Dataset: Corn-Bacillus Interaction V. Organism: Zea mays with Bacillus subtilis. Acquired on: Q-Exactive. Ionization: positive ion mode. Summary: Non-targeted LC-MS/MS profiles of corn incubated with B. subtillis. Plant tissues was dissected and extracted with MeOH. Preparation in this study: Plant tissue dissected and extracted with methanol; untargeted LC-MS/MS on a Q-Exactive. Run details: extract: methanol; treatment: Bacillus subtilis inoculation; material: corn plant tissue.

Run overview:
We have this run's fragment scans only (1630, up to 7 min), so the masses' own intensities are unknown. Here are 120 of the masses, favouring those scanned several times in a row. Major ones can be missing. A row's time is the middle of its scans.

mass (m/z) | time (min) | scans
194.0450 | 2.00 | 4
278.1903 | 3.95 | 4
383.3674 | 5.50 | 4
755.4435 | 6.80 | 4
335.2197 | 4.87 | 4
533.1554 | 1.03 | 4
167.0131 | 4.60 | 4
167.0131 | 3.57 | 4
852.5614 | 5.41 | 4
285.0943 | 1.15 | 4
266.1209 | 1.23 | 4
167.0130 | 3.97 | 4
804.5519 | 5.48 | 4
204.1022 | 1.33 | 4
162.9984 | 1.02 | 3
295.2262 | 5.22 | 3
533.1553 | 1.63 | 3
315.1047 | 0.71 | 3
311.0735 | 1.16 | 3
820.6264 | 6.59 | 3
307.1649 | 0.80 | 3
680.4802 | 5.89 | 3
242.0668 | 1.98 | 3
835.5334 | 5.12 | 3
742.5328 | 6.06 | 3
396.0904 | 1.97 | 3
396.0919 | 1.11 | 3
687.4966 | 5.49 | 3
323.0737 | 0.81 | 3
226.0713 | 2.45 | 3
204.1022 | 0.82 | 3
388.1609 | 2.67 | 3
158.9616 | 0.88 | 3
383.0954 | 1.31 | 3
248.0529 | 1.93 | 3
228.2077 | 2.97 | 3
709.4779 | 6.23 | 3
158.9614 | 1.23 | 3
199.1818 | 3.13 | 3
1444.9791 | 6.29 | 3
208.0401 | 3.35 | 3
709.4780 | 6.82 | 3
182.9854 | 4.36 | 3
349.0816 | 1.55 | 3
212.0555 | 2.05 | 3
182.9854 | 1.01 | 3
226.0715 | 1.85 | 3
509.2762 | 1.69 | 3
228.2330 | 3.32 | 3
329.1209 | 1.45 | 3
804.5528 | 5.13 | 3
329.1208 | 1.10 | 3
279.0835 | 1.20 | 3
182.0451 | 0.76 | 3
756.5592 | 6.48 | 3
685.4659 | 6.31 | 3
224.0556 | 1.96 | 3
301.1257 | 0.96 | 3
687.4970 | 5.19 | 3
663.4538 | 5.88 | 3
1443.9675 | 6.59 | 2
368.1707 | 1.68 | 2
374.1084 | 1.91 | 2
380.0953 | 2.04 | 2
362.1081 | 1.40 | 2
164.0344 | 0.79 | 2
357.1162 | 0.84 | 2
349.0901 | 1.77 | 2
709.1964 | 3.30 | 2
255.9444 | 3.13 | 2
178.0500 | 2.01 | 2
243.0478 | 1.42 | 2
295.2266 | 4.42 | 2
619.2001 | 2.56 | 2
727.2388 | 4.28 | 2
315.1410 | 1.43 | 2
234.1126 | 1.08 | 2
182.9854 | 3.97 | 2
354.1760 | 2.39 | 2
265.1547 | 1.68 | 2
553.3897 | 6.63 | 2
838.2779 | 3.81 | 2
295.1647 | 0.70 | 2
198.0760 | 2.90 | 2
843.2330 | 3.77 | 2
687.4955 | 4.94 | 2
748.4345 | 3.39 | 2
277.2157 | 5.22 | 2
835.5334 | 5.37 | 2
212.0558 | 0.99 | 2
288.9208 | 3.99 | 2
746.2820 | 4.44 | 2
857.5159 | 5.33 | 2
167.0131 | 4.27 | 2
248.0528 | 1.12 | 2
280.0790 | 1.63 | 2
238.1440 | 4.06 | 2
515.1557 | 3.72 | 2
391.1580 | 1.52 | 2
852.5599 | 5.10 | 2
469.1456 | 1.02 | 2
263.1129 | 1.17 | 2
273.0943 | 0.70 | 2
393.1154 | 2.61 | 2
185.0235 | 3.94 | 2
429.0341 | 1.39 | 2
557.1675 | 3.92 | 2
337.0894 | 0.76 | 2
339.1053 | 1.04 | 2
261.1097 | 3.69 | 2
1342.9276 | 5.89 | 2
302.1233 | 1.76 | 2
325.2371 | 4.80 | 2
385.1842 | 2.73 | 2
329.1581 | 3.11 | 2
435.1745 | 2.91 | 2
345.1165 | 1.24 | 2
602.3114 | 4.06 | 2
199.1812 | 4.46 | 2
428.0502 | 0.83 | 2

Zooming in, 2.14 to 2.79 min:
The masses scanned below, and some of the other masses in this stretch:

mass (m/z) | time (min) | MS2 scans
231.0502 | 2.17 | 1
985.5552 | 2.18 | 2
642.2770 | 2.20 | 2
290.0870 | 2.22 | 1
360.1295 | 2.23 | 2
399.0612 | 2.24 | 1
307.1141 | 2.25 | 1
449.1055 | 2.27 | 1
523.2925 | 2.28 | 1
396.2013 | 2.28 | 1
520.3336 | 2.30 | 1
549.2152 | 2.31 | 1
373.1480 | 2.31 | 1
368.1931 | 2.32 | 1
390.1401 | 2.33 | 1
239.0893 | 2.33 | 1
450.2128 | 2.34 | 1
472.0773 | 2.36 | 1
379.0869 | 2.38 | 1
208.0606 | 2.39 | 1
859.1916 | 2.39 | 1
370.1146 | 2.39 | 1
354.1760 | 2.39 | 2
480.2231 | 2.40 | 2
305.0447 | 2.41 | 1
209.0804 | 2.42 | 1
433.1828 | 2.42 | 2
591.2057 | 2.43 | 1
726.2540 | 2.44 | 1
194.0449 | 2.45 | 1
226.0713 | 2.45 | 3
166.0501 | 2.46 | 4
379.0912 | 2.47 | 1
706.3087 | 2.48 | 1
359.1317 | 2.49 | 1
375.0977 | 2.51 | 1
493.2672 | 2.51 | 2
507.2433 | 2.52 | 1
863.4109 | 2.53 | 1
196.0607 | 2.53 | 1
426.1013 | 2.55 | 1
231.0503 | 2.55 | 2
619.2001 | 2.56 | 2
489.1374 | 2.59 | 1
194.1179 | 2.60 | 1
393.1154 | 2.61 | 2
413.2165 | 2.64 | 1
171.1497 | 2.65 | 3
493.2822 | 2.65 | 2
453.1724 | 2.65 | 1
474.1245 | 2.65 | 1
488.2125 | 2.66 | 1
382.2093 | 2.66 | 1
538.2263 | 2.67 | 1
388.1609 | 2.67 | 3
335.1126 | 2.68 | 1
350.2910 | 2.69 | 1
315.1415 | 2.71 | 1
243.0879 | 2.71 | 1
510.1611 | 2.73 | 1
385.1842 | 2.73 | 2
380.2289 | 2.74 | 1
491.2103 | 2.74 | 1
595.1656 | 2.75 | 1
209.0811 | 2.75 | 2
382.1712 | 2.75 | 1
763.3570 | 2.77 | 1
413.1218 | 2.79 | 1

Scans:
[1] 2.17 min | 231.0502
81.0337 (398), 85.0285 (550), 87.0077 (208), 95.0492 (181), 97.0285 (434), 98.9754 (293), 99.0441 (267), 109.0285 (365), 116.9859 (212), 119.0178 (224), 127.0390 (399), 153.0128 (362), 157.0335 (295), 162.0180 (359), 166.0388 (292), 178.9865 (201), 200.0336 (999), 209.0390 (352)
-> Composition C9H11O7+; not identified further. This scan alone may not settle the call. Some main peaks are unassigned, so the spectrum may be mixed.

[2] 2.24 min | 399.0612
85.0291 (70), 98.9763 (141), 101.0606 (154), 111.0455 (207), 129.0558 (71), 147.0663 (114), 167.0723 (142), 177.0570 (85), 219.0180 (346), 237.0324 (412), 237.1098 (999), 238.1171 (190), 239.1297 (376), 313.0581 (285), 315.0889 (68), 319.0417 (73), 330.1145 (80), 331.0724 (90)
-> Assigned ions: 239.1297 C14H15N4+, 237.0324 C12H10ClO3+, 101.0606 C5H9O2+, 98.9763 C2H5Cl2+. Ion formula probably C16H17Cl2N4O4+. Estimated probability 0.51.

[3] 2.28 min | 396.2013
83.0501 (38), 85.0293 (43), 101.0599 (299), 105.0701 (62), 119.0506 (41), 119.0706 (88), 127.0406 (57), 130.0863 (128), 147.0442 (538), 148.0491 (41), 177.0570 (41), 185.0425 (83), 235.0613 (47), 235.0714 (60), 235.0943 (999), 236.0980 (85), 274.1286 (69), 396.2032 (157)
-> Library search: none. No formula scored well. By mass alone: 119.0706 C5H11O3+, 105.0701 C8H9+, 101.0599 C5H9O2+.

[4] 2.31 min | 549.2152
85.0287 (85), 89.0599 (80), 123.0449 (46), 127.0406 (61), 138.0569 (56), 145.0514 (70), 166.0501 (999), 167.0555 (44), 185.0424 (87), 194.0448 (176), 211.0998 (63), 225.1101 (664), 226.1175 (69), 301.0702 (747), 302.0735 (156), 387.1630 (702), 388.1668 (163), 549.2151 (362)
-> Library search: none. No formula scored well. Neutral losses: C6H10O5 to 387.1630, C12H20O10 to 225.1101. By mass alone: 89.0599 C4H9O2+, 85.0287 C4H5O2+.

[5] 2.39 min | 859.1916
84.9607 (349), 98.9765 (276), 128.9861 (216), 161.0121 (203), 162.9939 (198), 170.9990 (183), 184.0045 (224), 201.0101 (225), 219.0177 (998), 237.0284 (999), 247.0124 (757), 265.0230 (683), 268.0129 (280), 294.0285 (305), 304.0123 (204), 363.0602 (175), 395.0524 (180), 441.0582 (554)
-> Ion formula probably C34H39N2O24+. Another ion of the same compound would help confirm this. Estimated probability 0.72.

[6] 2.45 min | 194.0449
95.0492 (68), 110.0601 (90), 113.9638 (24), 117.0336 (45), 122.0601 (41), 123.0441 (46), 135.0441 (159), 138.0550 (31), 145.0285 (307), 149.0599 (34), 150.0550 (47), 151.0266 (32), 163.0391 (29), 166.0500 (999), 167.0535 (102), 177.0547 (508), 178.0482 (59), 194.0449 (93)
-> Fragments: 166.0500 C8H8NO3+, 135.0441 C8H7O2+, 110.0601 C6H8NO+. Composition C9H8NO4+; not identified further. Estimated probability 1.00.

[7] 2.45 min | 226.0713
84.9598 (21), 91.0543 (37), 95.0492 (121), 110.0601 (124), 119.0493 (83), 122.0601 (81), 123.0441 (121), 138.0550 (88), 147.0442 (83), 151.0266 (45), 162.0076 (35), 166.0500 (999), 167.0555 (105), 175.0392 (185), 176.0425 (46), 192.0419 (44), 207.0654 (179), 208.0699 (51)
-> Fragments: 166.0500 C8H8NO3+, 147.0442 C9H7O2+, 138.0550 C7H8NO2+, 123.0441 C7H7O2+, 110.0601 C6H8NO+, 95.0492 C6H7O+. [M+H]+ of C10H11NO5; probably HDMBOA, COc1ccc2c(c1)OC(O)C(=O)N2OC or a near isomer. Estimated probability 0.71.
Structure candidates for C10H11NO5 [M+H]+, most likely first:
HDMBOA, COc1ccc2c(c1)OC(O)C(=O)N2OC (17%)
something else (83%)

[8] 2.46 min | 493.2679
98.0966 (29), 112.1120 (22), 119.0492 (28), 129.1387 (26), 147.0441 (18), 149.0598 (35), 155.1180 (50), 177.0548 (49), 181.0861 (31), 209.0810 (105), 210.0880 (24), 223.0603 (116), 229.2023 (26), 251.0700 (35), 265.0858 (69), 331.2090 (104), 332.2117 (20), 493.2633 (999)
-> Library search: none. No formula scored well. By mass alone: 129.1387 C7H17N2+, 112.1120 C7H14N+, 98.0966 C6H12N+.

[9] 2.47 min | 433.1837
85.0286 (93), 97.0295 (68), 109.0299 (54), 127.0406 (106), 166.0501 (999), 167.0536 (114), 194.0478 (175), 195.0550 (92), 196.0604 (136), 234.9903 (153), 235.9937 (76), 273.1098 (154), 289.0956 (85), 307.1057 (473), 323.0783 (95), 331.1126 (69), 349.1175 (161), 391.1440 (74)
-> Ion formula probably C18H29N2O10+. This scan alone may not settle the call. Estimated probability 0.61.

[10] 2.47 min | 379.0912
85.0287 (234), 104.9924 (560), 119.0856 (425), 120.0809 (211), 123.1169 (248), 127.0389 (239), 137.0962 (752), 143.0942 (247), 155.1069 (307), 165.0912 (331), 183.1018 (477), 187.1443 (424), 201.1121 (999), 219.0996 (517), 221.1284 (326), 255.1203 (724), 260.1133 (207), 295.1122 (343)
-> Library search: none. Candidate ion formulas, none certain: C12H19N4O8S+, score 0.08. By mass alone: 155.1069 C9H15O2+, 123.1169 C9H15+, 120.0809 C8H10N+, 119.0856 C9H11+, 85.0287 C4H5O2+. Often a marker: 120.0809 (phenylalanine immonium); isomers are possible.

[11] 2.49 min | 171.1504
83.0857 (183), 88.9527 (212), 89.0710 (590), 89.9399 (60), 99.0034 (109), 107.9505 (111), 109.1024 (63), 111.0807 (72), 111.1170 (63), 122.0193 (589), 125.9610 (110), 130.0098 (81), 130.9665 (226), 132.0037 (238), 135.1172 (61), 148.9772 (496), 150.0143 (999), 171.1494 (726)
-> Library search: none. No formula scored well. By mass alone: 111.1170 C8H15+, 111.0807 C7H11O+, 89.0710 C3H9N2O+, 83.0857 C6H11+.

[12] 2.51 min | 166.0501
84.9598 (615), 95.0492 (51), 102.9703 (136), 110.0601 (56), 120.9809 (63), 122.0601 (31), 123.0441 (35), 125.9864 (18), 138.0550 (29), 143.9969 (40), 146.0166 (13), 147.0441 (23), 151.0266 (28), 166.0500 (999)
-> Composition C8H8NO3+; not identified further. May be an in-source fragment.

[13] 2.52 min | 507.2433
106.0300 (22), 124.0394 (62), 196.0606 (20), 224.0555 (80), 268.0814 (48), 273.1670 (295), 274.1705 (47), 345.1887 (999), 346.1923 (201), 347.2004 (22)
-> Fragments: 345.1887 C15H30NaO7+, 273.1670 C12H26NaO5+. Likely formula C21H40O12 ([M+Na]+, ion C21H40NaO12+). Estimated probability 0.89.

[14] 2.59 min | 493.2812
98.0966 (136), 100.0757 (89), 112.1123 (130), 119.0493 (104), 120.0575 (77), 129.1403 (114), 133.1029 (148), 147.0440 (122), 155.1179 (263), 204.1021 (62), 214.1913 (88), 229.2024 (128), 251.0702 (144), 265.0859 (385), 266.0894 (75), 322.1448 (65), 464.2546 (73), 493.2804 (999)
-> Fragments: 265.0859 C17H13O3+, 155.1179 C8H15N2O+. Tentatively O=C1C2c3cc(ccc3OC2c2ccc(O)cc2)C2CC(O)=NCCCN1CCCCNCCCN2 or a related isomer (C28H36N4O4, [M+H]+). Estimated probability 0.52.
Structure candidates for C28H36N4O4 [M+H]+, most likely first:
O=C1C2c3cc(ccc3OC2c2ccc(O)cc2)C2CC(O)=NCCCN1CCCCNCCCN2 (37%)
O=C1CC2NCCCCNCCCN(CCCN1)C(=O)C1c3cc2ccc3OC1c1ccc(O)cc1 (8%)
O=C1CC2NCCCNCCCCN(CCCN1)C(=O)C=Cc1ccc(O)c(c1)Oc1ccc2cc1 (8%)
O=C1CC2NCCCNCCCCN(CCCN1)C(=O)C1c3c(cccc32)OC1c1ccc(O)cc1 (6%)
something else (41%)

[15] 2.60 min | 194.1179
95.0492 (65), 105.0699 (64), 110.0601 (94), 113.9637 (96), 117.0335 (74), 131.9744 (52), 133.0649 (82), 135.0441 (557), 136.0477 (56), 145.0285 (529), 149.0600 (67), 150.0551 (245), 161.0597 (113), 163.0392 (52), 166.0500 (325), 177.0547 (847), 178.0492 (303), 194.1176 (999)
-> Composition C11H16NO2+; not identified further. This scan alone may not settle the call. Some main peaks are unassigned, so the spectrum may be mixed.

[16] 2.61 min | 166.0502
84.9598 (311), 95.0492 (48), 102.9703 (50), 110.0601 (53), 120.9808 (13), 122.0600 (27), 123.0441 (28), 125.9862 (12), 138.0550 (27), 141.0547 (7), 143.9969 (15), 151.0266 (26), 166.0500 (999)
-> Composition C8H8NO3+; not identified further. May be an in-source fragment.

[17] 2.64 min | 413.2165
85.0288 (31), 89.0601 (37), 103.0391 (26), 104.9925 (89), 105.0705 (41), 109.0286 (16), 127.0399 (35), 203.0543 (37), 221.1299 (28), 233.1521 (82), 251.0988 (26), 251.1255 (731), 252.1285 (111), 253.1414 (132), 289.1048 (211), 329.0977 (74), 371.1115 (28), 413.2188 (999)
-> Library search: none. No formula scored well. Neutral losses: C6H12O6 to 233.1521. By mass alone: 105.0705 C8H9+, 89.0601 C4H9O2+.

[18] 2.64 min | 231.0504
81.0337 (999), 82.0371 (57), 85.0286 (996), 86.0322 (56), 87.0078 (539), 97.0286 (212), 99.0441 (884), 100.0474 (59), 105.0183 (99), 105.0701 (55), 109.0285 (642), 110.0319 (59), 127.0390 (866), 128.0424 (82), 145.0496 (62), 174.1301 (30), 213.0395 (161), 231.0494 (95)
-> Assigned ions: 99.0441 C5H7O2+, 85.0286 C4H5O2+, 81.0337 C5H5O+. Composition C9H11O7+; not identified further. Estimated probability 0.99.
Structure candidates, most likely first:
O=C(O)CC(=O)OCC1OC(O)C(O)C(O)C1O as [M+H-2H2O]+ (46%)
O=C1CC(=O)OC2C(O)C(O)OC(CO1)C2O as [M+H-H2O]+ (9%)
something else (45%)

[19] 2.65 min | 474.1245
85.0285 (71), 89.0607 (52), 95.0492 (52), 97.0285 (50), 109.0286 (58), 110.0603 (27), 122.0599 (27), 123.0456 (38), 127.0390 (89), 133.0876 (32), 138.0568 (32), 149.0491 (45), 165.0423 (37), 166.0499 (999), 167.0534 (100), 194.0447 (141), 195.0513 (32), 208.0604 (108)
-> Composition C19H24NO13+; not identified further. Estimated probability 0.99. Likely class: Organooxygen compounds.

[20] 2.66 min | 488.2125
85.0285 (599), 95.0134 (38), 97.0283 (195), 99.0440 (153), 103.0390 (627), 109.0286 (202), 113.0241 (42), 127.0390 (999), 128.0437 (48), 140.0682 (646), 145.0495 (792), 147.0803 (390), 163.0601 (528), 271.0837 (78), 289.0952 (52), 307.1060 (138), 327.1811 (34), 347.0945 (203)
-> Peaks explained: 145.0495 C6H9O4+, 127.0390 C6H7O3+. Likely formula C22H30O11 ([M+NH4]+, ion C22H34NO11+). Estimated probability 0.96. Likely class: Saccharolipids.
Structure candidates for C22H30O11 [M+NH4]+, most likely first:
C=CCc1ccc(OC2OC(COC(=O)CC(C)(O)CC(=O)O)C(O)C(O)C2O)c(OC)c1 (in silico) (15%)
something else (85%)

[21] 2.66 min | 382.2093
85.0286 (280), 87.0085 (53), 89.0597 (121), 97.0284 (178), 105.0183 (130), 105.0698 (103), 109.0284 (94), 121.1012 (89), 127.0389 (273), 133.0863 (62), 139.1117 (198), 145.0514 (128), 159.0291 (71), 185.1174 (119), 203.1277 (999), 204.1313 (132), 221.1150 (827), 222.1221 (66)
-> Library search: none. No formula scored well. By mass alone: 121.1012 C9H13+, 105.0698 C8H9+, 105.0183 C3H5O4+, 89.0597 C4H9O2+, 85.0286 C4H5O2+.

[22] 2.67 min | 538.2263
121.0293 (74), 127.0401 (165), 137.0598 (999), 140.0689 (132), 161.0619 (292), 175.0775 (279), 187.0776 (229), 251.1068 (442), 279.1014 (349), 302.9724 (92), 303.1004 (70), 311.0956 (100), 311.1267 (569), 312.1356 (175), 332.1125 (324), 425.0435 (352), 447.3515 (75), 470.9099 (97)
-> Fragment formulas: 311.1267 C19H19O4+, 137.0598 C8H9O2+. Composition C26H36NO11+; not identified further. Estimated probability 1.00.

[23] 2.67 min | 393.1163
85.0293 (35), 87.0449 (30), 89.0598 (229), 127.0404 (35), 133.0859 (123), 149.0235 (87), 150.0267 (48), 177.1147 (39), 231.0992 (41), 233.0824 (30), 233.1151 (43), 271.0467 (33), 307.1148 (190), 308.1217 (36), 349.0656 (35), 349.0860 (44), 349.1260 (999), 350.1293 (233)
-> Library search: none. No formula scored well. Neutral losses: CO2 to 349.1260, C3H2O3 to 307.1148. By mass alone: 89.0598 C4H9O2+. Often a marker: 89.0598 (polyethylene glycol unit); isomers are possible.

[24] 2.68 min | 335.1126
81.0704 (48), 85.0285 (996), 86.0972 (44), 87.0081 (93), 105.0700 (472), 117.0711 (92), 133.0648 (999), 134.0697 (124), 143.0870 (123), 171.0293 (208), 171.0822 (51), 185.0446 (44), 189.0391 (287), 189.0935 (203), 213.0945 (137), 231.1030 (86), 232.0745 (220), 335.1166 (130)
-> Ion formula probably C17H19O7+. Another ion of the same compound would help confirm this. Estimated probability 0.57.

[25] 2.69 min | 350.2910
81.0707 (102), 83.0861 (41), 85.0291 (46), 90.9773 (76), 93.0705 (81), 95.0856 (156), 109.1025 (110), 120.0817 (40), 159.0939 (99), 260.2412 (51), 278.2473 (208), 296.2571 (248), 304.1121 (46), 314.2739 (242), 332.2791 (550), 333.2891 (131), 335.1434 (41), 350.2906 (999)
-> Peaks explained: 332.2791 C18H38NO4+, 296.2571 C18H34NO2+, 278.2473 C18H32NO+, 95.0856 C7H11+. Likely formula C18H39NO5 ([M+H]+, ion C18H40NO5+). Estimated probability 0.94.

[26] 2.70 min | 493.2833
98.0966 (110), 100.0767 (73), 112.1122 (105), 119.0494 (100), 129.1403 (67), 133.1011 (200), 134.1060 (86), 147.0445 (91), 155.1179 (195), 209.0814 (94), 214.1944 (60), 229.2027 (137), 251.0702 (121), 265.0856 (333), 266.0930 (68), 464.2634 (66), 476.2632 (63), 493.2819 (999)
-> Likely formula C28H36N4O4 ([M+H]+, ion C28H37N4O4+). This scan alone may not settle the call. Estimated probability 0.80.
Structure candidates for C28H36N4O4 [M+H]+, most likely first:
O=C1C2c3cc(ccc3OC2c2ccc(O)cc2)C2CC(O)=NCCCN1CCCCNCCCN2 (27%)
O=C1CC2NCCCCNCCCN(CCCN1)C(=O)C1c3cc2ccc3OC1c1ccc(O)cc1 (6%)
O=C1CC2NCCCNCCCCN(CCCN1)C(=O)C=Cc1ccc(O)c(c1)Oc1ccc2cc1 (6%)
O=C1CC2NCCCNCCCCN(CCCN1)C(=O)C1c3c(cccc32)OC1c1ccc(O)cc1 (5%)
something else (56%)

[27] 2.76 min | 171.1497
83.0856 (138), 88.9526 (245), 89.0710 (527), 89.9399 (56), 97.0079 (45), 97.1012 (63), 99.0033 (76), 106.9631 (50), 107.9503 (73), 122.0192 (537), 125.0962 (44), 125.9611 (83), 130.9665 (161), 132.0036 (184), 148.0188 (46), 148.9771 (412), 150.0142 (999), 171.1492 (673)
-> Ion formula probably C9H19N2O+. This spectrum alone may not be enough to confirm it. Some main peaks are unassigned, so the spectrum may be mixed.

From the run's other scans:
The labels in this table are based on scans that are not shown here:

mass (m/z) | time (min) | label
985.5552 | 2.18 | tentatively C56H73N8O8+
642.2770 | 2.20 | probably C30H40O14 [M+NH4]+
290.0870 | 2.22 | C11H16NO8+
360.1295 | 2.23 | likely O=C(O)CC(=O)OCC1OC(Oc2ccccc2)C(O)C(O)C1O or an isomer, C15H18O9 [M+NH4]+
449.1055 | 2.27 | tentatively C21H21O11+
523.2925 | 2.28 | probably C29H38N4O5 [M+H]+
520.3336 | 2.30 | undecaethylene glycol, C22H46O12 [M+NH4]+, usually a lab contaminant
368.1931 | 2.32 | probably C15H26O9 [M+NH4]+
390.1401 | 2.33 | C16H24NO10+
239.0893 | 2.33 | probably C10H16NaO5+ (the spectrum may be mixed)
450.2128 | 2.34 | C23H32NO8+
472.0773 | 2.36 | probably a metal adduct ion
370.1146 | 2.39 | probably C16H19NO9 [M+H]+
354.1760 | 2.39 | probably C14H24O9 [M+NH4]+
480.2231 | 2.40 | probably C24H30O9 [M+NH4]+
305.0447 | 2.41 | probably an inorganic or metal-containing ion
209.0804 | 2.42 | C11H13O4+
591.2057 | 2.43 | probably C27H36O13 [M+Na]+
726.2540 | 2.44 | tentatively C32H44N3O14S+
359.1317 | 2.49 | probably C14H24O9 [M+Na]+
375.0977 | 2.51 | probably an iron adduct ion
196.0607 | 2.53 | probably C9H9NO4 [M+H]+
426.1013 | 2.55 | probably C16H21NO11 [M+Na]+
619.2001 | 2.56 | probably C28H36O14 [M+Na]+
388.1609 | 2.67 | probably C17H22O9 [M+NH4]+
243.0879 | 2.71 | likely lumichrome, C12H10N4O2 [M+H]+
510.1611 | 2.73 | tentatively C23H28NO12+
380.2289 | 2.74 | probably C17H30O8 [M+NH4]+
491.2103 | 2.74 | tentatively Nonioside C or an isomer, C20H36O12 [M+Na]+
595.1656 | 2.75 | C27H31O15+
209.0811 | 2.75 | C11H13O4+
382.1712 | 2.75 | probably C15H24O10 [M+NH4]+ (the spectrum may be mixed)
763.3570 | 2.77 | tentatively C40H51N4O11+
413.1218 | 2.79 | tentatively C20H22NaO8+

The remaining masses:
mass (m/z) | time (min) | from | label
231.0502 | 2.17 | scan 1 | probably C9H11O7+ (the spectrum may be mixed)
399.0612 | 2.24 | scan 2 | tentatively C16H17Cl2N4O4+
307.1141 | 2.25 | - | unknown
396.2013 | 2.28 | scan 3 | unknown
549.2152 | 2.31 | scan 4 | unknown
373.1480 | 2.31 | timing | probably [M+Na]+ of the molecule that gives 368.1931 (C15H26O9)
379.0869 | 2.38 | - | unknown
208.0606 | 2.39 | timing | probably [M+H-H2O]+ of the molecule that gives 226.0713 (likely HDMBOA or an isomer)
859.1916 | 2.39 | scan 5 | tentatively C34H39N2O24+
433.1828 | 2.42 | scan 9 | tentatively C18H29N2O10+
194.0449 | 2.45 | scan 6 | C9H8NO4+
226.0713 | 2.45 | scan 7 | likely HDMBOA or an isomer, C10H11NO5 [M+H]+
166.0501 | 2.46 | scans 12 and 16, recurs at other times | probably C8H8NO3+ (perhaps background, or a peak's tail)
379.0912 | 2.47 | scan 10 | unknown
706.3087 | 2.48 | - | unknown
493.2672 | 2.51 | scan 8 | unknown
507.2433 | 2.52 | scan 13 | probably C21H40O12 [M+Na]+
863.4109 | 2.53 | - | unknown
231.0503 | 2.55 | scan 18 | C9H11O7+
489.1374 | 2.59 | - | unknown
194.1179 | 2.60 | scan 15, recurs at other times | probably C11H16NO2+ (the spectrum may be mixed) (perhaps background, or a peak's tail)
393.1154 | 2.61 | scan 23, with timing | probably [M+Na]+ of the molecule that gives 388.1609 (C17H22O9)
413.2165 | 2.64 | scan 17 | unknown
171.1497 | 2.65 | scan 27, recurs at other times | tentatively C9H19N2O+ (the spectrum may be mixed) (perhaps background, or a peak's tail)
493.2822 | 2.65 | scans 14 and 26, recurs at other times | tentatively O=C1C2c3cc(ccc3OC2c2ccc(O)cc2)C2CC(O)=NCCCN1CCCCNCCCN2 or an isomer, C28H36N4O4 [M+H]+ (perhaps background, or a peak's tail)
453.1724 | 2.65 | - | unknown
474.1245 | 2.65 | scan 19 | C19H24NO13+
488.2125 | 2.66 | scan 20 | probably C22H30O11 [M+NH4]+
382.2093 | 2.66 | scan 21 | unknown
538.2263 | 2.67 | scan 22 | C26H36NO11+
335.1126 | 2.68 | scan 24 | tentatively C17H19O7+
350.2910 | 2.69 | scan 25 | probably C18H39NO5 [M+H]+
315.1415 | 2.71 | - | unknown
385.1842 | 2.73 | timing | probably [M+Na]+ of the molecule that gives 380.2289 (C17H30O8)

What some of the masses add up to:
- At 2.32 min, 2 masses probably come from one molecule, C15H26O9: 368.1931 [M+NH4]+ and 373.1480 [M+Na]+.
- At 2.45 min, 2 masses probably come from one molecule, likely HDMBOA or an isomer (C10H11NO5): 226.0713 [M+H]+ and 208.0606 [M+H-H2O]+.
- At 2.67 min, 2 masses probably come from one molecule, C17H22O9: 388.1609 [M+NH4]+ and 393.1154 [M+Na]+.
- At 2.74 min, 2 masses probably come from one molecule, C17H30O8: 380.2289 [M+NH4]+ and 385.1842 [M+Na]+.